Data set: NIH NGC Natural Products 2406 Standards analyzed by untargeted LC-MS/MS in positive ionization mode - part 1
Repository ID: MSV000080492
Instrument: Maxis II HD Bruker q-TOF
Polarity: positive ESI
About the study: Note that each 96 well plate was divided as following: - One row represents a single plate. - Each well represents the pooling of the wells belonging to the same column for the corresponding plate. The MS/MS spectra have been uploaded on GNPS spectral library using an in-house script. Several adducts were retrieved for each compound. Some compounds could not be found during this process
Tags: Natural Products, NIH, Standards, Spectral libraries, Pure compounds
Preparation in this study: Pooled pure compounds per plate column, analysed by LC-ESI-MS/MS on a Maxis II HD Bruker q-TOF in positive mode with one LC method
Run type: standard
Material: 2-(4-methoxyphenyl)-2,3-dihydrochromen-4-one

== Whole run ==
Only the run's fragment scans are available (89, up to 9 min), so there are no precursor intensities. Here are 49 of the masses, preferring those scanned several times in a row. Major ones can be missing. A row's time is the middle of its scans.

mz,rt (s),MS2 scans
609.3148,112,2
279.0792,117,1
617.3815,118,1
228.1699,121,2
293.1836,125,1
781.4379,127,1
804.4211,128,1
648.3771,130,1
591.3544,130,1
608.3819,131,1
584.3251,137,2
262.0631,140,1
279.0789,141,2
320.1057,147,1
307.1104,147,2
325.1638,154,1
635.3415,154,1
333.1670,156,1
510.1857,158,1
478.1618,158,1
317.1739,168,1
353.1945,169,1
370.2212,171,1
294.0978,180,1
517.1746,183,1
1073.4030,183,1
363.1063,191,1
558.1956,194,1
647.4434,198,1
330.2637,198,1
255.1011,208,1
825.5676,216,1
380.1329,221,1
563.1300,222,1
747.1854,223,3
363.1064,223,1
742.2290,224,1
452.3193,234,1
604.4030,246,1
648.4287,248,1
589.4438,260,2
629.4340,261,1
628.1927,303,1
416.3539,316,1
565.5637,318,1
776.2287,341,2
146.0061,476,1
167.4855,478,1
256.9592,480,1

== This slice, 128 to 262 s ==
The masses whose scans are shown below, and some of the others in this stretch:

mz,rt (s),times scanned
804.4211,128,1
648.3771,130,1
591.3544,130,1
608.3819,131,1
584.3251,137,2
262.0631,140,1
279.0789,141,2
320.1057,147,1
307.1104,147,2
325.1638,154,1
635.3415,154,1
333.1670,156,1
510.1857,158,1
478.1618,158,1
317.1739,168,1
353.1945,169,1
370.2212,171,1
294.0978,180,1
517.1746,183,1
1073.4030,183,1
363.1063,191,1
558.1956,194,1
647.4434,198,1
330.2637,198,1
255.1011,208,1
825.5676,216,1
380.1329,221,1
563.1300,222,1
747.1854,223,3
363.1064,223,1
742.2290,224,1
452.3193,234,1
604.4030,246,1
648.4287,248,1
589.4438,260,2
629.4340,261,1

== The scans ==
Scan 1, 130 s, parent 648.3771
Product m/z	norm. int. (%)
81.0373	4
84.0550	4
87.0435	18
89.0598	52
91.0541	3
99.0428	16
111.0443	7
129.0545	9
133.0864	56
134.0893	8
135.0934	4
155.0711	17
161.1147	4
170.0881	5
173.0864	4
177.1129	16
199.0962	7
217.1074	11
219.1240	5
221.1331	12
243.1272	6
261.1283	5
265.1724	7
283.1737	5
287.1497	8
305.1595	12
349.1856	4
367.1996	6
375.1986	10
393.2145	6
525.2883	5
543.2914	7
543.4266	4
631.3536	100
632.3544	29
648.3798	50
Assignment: Ion C28H58NO15+, likely [M+NH4]+ of C28H54O15; structure open. Confidence 0.91.
Structure candidates for C28H54O15 [M+NH4]+, most likely first:
OCCOCCOCCOCCOCCOCCOC1COC2C(OCCOCCOCCOCCOCCO)COC12 (in silico) (8%)
O=C(O)CCCCC(=O)OCCOCCOCCOCCOCCOCCOCCOCCOCCOCCOCCO (5%)
something else (87%)
Assigned peaks:
87.0435 C4H7O2+
89.0598 C4H9O2+
99.0428 C5H7O2+
111.0443 C6H7O2+
129.0545 C6H9O3+
133.0864 C6H13O3+
155.0711 C8H11O3+
177.1129 C8H17O4+
199.0962 C10H15O4+
217.1074 C10H17O5+
219.1240 C10H19O5+
221.1331 C17H17+
261.1283 C19H17O+
283.1737 C12H27O7+
287.1497 C14H23O6+
305.1595 C14H25O7+
349.1856 C16H29O8+
367.1996 C16H31O9+
631.3536 C28H55O15+ (loss of NH3)
648.3798 precursor

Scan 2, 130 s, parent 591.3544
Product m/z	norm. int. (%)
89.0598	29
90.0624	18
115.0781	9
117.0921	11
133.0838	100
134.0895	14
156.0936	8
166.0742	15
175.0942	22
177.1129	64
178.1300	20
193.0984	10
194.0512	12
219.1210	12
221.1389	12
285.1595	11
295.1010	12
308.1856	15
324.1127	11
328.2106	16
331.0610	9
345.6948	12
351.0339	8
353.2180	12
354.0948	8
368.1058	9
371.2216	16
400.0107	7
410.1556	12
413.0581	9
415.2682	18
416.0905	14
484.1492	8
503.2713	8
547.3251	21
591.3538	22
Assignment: Ion formula probably C26H55O14+. Some main peaks are unassigned, so the spectrum may be mixed.

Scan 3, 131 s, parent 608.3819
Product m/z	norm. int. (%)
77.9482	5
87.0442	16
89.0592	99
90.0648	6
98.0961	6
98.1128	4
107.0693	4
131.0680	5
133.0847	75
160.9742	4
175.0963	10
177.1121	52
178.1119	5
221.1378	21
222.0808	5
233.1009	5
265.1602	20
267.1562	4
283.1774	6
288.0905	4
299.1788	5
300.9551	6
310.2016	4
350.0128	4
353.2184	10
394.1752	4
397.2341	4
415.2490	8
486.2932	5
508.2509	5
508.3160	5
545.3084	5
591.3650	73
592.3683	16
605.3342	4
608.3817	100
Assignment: Likely HO-PEG13-OH, OCCOCCOCCOCCOCCOCCOCCOCCOCCOCCOCCOCCOCCO (C26H54O14, [M+NH4]+). Confidence 0.83. Likely class: Organooxygen compounds.
Structure candidates for C26H54O14 [M+NH4]+, most likely first:
HO-PEG13-OH, OCCOCCOCCOCCOCCOCCOCCOCCOCCOCCOCCOCCOCCO (83%)
something else (17%)
Assigned peaks:
87.0442 C4H7O2+
89.0592 C4H9O2+ (*CCOCCO)
107.0693 C4H11O3+ (*OCCOCCO)
133.0847 C6H13O3+ (*CCOCCOCCO)
175.0963 C8H15O4+
177.1121 C8H17O4+ (*CCOCCOCCOCCO)
221.1378 C10H21O5+ (*CCOCCOCCOCCOCCO)
233.1009 C10H17O6+
265.1602 C19H21O+
267.1562 C15H23O4+
283.1774 C12H27O7+ (*OCCOCCOCCOCCOCCOCCO)
288.0905 C8H18NO10+
299.1788 C23H23+
310.2016 C17H28NO4+
415.2490 C18H39O10+ (*OCCOCCOCCOCCOCCOCCOCCOCCOCCO)
508.3160 C24H46NO10+
591.3650 C26H55O14+ (loss of NH3)
608.3817 precursor

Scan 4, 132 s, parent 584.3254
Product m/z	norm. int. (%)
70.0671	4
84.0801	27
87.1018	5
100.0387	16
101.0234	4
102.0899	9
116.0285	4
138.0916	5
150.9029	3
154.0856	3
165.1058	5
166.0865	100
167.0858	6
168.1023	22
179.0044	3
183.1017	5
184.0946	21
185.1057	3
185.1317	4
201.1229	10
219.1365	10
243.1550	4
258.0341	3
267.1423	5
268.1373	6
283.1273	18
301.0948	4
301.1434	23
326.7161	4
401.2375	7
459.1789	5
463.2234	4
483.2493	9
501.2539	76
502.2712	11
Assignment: Composition C27H46N5O9+; not identified further. Confidence 0.97.
Assigned peaks:
70.0671 C4H8N+
84.0801 C5H10N+
100.0387 C4H6NO2+
138.0916 C8H12NO+
166.0865 C9H12NO2+
167.0858 C13H11+
168.1023 C9H14NO2+
183.1017 C10H15O3+
184.0946 C4H14N3O5+
185.1317 C14H17+
201.1229 C9H17N2O3+
401.2375 C18H33N4O6+
483.2493 C22H35N4O8+

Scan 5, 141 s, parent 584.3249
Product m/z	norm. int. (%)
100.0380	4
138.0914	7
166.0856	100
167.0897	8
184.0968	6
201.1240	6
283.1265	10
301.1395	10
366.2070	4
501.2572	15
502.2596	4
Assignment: Composition C27H46N5O9+; not identified further. Confidence 0.97.
Assigned peaks:
138.0914 C8H12NO+
166.0856 C9H12NO2+
184.0968 C9H14NO3+
201.1240 C9H17N2O3+
301.1395 C13H21N2O6+

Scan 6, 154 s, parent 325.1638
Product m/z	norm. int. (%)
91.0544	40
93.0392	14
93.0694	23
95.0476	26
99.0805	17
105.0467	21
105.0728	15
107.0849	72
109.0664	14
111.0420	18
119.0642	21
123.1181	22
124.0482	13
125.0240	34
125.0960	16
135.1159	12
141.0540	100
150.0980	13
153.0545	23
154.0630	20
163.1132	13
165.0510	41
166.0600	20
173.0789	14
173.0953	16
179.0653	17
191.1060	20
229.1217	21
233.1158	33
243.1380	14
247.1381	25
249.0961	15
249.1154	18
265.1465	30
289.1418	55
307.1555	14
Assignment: Ion formula probably C17H25O6+. Confidence 0.56.
Assigned peaks:
91.0544 C7H7+
93.0694 C7H9+
95.0476 C6H7O+
99.0805 C6H11O+
107.0849 C8H11+
109.0664 C7H9O+
123.1181 C9H15+
125.0240 C6H5O3+
125.0960 C8H13O+
135.1159 C10H15+
141.0540 C7H9O3+
153.0545 C8H9O3+
163.1132 C11H15O+
173.0789 C8H13O4+
173.0953 C12H13O+
191.1060 C12H15O2+
229.1217 C15H17O2+
233.1158 C14H17O3+ (loss of C3H8O3)
243.1380 C16H19O2+
265.1465 C15H21O4+ (loss of C2H4O2)
289.1418 C17H21O4+ (loss of 2 H2O)
307.1555 C17H23O5+ (loss of H2O)

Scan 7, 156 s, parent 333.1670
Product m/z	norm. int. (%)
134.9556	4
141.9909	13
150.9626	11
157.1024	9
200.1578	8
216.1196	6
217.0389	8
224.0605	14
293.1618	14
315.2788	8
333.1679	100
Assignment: Ion formula probably C19H25O5+. This scan alone may not settle the call.

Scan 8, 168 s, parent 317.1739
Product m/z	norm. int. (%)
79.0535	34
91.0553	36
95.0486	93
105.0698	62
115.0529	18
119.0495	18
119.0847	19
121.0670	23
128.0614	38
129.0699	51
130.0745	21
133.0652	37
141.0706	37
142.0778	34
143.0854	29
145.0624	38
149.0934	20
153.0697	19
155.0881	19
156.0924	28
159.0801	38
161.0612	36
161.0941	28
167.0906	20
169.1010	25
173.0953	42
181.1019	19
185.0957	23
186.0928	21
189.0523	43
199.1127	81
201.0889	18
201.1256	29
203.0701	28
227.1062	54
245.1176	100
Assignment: Composition C19H25O4+; not identified further. Confidence 0.93.
Assigned peaks:
79.0535 C6H7+
91.0553 C7H7+
95.0486 C6H7O+
105.0698 C8H9+
115.0529 C9H7+
119.0495 C8H7O+
119.0847 C9H11+
129.0699 C10H9+
133.0652 C9H9O+
141.0706 C11H9+
143.0854 C11H11+
153.0697 C12H9+
159.0801 C11H11O+
161.0612 C10H9O2+
169.1010 C13H13+
173.0953 C12H13O+
181.1019 C14H13+
185.0957 C13H13O+
199.1127 C14H15O+
201.0889 C13H13O2+
201.1256 C14H17O+
203.0701 C12H11O3+
227.1062 C15H15O2+ (loss of C4H10O2)
245.1176 C15H17O3+ (loss of C4H8O)

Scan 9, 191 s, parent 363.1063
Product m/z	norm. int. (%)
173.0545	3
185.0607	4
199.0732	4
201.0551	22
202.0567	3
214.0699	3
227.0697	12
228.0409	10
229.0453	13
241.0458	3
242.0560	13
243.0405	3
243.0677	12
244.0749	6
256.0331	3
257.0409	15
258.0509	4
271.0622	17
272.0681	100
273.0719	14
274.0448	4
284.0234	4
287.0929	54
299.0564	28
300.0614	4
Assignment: [M+H]+ of C18H18O8; probably methyl asterrate, COC(=O)c1cc(O)cc(OC)c1Oc1cc(C)cc(O)c1C(=O)OC or a near isomer. Confidence 0.86. Likely class: Benzene and substituted derivatives.
Structure candidates for C18H18O8 [M+H]+, most likely first:
methyl asterrate, COC(=O)c1cc(O)cc(OC)c1Oc1cc(C)cc(O)c1C(=O)OC (25%)
COC(=O)c1cc(O)c(C)cc1Oc1c(OC)cc(O)cc1C(=O)OC (5%)
COC(=O)c1ccc(OC)c(O)c1-c1c(C(=O)OC)ccc(OC)c1O (3%)
something else (67%)
Assigned peaks:
185.0607 C12H9O2+
201.0551 C12H9O3+
227.0697 C14H11O3+
243.0677 C14H11O4+
271.0622 C15H11O5+ (loss of C3H8O3)
287.0929 C16H15O5+ (loss of C2H4O3)
299.0564 C16H11O6+

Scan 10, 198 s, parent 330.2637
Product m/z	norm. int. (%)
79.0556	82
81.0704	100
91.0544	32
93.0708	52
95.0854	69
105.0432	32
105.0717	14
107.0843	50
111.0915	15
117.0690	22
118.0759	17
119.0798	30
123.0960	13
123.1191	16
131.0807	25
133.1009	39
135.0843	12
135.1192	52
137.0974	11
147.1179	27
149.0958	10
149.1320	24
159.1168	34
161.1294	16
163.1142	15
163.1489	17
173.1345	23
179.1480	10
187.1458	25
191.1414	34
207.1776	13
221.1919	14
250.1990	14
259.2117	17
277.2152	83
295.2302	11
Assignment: Ion formula probably C18H36NO4+. Confidence 0.54.
Assigned peaks:
79.0556 C6H7+
81.0704 C6H9+
91.0544 C7H7+
93.0708 C7H9+
95.0854 C7H11+
105.0717 C8H9+
107.0843 C8H11+
117.0690 C9H9+
133.1009 C10H13+
137.0974 C9H13O+
147.1179 C11H15+
149.0958 C10H13O+
149.1320 C11H17+
159.1168 C12H15+
163.1489 C12H19+
173.1345 C13H17+
221.1919 C15H25O+
250.1990 C12H28NO4+ (loss of C6H8)
277.2152 C18H29O2+ (loss of 2 H2O + NH3)
295.2302 C18H31O3+ (loss of H2O + NH3)

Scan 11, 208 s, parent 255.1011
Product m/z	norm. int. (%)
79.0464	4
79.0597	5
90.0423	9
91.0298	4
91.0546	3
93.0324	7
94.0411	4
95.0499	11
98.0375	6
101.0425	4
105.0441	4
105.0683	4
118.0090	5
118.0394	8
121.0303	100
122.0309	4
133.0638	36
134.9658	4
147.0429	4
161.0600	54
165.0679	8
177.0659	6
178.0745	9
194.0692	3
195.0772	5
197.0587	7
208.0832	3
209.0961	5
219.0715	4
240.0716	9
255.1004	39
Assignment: Ion C16H15O3+, likely [M+H]+ of C16H14O3; structure open. Confidence 0.94.
Structure candidates for C16H14O3 [M+H]+, most likely first:
2'-Hydroxy-4-methoxychalcone, COc1ccc(C=CC(=O)c2ccccc2O)cc1 (11%)
1-(4-hydroxyphenyl)-3-(4-methoxyphenyl)prop-2-en-1-one, COc1ccc(C=CC(=O)c2ccc(O)cc2)cc1 (5%)
something else (84%)
Assigned peaks:
93.0324 C6H5O+
95.0499 C6H7O+
105.0683 C8H9+
121.0303 C7H5O2+
133.0638 C9H9O+
161.0600 C10H9O2+ (loss of C6H6O)
197.0587 C13H9O2+ (loss of C3H6O)
209.0961 C15H13O+ (loss of CH2O2)
255.1004 precursor

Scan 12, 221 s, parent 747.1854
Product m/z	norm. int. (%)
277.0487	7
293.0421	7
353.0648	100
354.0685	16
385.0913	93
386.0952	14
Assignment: Composition C36H36NaO16+; not identified further. Confidence 1.00.
Structure candidates for C18H18O8 [2M+Na]+, most likely first:
methyl asterrate, COC(=O)c1cc(O)cc(OC)c1Oc1cc(C)cc(O)c1C(=O)OC (12%)
Pestalotether D, COC(=O)c1cc(OC)cc(O)c1Oc1cc(C)cc(O)c1C(=O)OC (8%)
COC(=O)c1cc(O)c(C)cc1Oc1c(OC)cc(O)cc1C(=O)OC (3%)
something else (77%)

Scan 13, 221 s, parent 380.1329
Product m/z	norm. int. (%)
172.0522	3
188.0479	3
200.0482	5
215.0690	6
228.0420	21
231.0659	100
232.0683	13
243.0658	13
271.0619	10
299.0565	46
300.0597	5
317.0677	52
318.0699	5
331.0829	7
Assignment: Best structure, with high confidence: Pestalotether D, COC(=O)c1cc(OC)cc(O)c1Oc1cc(C)cc(O)c1C(=O)OC (C18H18O8, [M+NH4]+). Confidence 1.00.
Structure candidates for C18H18O8 [M+NH4]+, most likely first:
Pestalotether D, COC(=O)c1cc(OC)cc(O)c1Oc1cc(C)cc(O)c1C(=O)OC (100%)
something else (0%)
Assigned peaks:
215.0690 C13H11O3+
231.0659 C13H11O4+
243.0658 C14H11O4+
271.0619 C15H11O5+
299.0565 C16H11O6+
317.0677 C16H13O7+
331.0829 C17H15O7+

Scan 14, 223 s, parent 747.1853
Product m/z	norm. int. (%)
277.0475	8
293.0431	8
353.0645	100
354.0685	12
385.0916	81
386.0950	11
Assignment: Comes out with scan 13, and the two masses fit one molecule, C18H18O8, as [M+NH4]+ there and [2M+Na]+ here. That would make the ion C36H36NaO16+.
Structure candidates for C18H18O8 [2M+Na]+, most likely first:
methyl asterrate, COC(=O)c1cc(O)cc(OC)c1Oc1cc(C)cc(O)c1C(=O)OC (12%)
Pestalotether D, COC(=O)c1cc(OC)cc(O)c1Oc1cc(C)cc(O)c1C(=O)OC (8%)
COC(=O)c1cc(O)c(C)cc1Oc1c(OC)cc(O)cc1C(=O)OC (3%)
something else (77%)

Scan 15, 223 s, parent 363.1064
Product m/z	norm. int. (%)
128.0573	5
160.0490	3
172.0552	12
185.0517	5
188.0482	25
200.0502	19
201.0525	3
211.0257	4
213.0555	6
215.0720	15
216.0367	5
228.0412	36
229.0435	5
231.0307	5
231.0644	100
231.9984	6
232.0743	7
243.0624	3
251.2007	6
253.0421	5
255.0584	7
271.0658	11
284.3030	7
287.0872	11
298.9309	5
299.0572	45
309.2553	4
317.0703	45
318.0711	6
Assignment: Appears at about the same time as scan 13, and together they fit one molecule, C18H18O8, as [M+NH4]+ there and [M+H]+ here. [M+H]+ of C18H18O8: Pestalotether D, COC(=O)c1cc(OC)cc(O)c1Oc1cc(C)cc(O)c1C(=O)OC, or an isomer much like it. Confidence 0.90. Likely class: Benzene and substituted derivatives.
Structure candidates for C18H18O8 [M+H]+, most likely first:
Pestalotether D, COC(=O)c1cc(OC)cc(O)c1Oc1cc(C)cc(O)c1C(=O)OC (44%)
methyl asterrate, COC(=O)c1cc(O)cc(OC)c1Oc1cc(C)cc(O)c1C(=O)OC (11%)
Pestalotether E, COC(=O)c1cc(OC)cc(Oc2cc(C)cc(O)c2C(=O)OC)c1O (8%)
something else (37%)
Assigned peaks:
213.0555 C13H9O3+
215.0720 C13H11O3+
231.0307 C12H7O5+
231.0644 C13H11O4+
299.0572 C16H11O6+

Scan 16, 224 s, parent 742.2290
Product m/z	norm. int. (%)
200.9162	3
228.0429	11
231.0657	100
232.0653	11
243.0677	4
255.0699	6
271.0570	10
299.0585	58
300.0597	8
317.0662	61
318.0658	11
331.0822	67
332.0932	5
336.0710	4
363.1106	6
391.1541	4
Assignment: Appears at about the same time as scan 13, and the two masses fit one molecule, C18H18O8, as [M+NH4]+ there and [2M+NH4]+ here. [2M+NH4]+ of C18H18O8; probably Pestalotether D, COC(=O)c1cc(OC)cc(O)c1Oc1cc(C)cc(O)c1C(=O)OC or a near isomer. Another ion of the same compound would help confirm this. Confidence 0.71.
Assigned peaks:
231.0657 C13H11O4+
232.0653 C5H14NO9+
255.0699 C8H15O9+
317.0662 C16H13O7+
318.0658 C8H16NO12+
331.0822 C17H15O7+
332.0932 C20H14NO4+
391.1541 C24H23O5+

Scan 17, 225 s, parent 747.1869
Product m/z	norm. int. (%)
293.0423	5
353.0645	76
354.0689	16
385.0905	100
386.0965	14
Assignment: Appears at about the same time as scan 13, and the two masses fit one molecule, C18H18O8, as [M+NH4]+ there and [2M+Na]+ here. The ion is then C36H36NaO16+.

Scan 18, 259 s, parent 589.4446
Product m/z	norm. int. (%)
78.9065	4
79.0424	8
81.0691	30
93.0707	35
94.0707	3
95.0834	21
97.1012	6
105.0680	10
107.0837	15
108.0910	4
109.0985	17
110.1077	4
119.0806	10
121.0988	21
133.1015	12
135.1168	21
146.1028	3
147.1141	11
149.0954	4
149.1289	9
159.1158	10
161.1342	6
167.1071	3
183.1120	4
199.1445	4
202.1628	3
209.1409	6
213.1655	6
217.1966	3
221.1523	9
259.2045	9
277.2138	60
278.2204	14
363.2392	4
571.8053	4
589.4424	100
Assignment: Ion formula probably C36H61O6+. Confidence 0.54.
Assigned peaks:
81.0691 C6H9+
93.0707 C7H9+
97.1012 C7H13+
107.0837 C8H11+
133.1015 C10H13+
135.1168 C10H15+
149.0954 C10H13O+
159.1158 C12H15+
161.1342 C12H17+
167.1071 C10H15O2+
209.1409 C9H21O5+
213.1655 C16H21+
217.1966 C16H25+
221.1523 C14H21O2+
259.2045 C18H27O+
277.2138 C18H29O2+
589.4424 precursor

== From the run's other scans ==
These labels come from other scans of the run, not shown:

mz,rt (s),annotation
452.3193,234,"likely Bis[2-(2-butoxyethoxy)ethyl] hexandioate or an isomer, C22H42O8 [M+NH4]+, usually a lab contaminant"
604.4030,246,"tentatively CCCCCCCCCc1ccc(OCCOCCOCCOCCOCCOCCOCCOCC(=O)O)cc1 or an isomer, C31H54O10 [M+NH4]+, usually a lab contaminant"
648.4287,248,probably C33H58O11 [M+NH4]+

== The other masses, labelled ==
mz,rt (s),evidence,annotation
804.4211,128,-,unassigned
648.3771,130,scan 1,probably C28H54O15 [M+NH4]+
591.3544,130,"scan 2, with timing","probably [M+H]+ of the molecule that gives 608.3819 (likely HO-PEG13-OH), usually a lab contaminant"
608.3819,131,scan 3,"likely HO-PEG13-OH, C26H54O14 [M+NH4]+, usually a lab contaminant"
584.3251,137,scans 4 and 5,C27H46N5O9+
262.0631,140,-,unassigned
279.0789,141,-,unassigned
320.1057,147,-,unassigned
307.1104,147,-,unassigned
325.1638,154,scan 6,tentatively C17H25O6+
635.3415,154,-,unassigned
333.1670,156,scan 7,tentatively C19H25O5+
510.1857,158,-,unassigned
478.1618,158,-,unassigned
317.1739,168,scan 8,C19H25O4+
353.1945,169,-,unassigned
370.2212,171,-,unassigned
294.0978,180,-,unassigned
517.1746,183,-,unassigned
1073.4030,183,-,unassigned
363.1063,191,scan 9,"likely methyl asterrate or an isomer, C18H18O8 [M+H]+"
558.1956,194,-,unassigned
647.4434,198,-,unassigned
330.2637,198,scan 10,tentatively C18H36NO4+
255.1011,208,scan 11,probably C16H14O3 [M+H]+
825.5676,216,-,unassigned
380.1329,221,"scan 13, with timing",probably [M+NH4]+ of the molecule that gives 363.1064 (Pestalotether D or an isomer)
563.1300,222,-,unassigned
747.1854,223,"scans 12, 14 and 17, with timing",probably [2M+Na]+ of the molecule that gives 363.1064 (Pestalotether D or an isomer)
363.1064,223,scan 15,"Pestalotether D or an isomer, C18H18O8 [M+H]+"
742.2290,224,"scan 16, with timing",probably [2M+NH4]+ of the molecule that gives 363.1064 (Pestalotether D or an isomer)
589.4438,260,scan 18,tentatively C36H61O6+
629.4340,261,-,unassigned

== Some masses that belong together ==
- At 131 s, 2 masses probably come from one molecule, likely HO-PEG13-OH (C26H54O14), usually a lab contaminant: 608.3819 [M+NH4]+ and 591.3544 [M+H]+.
- At 223 s, 4 masses probably come from one molecule, Pestalotether D or an isomer (C18H18O8): 363.1064 [M+H]+, 380.1329 [M+NH4]+, 747.1854 [2M+Na]+ and 742.2290 [2M+NH4]+.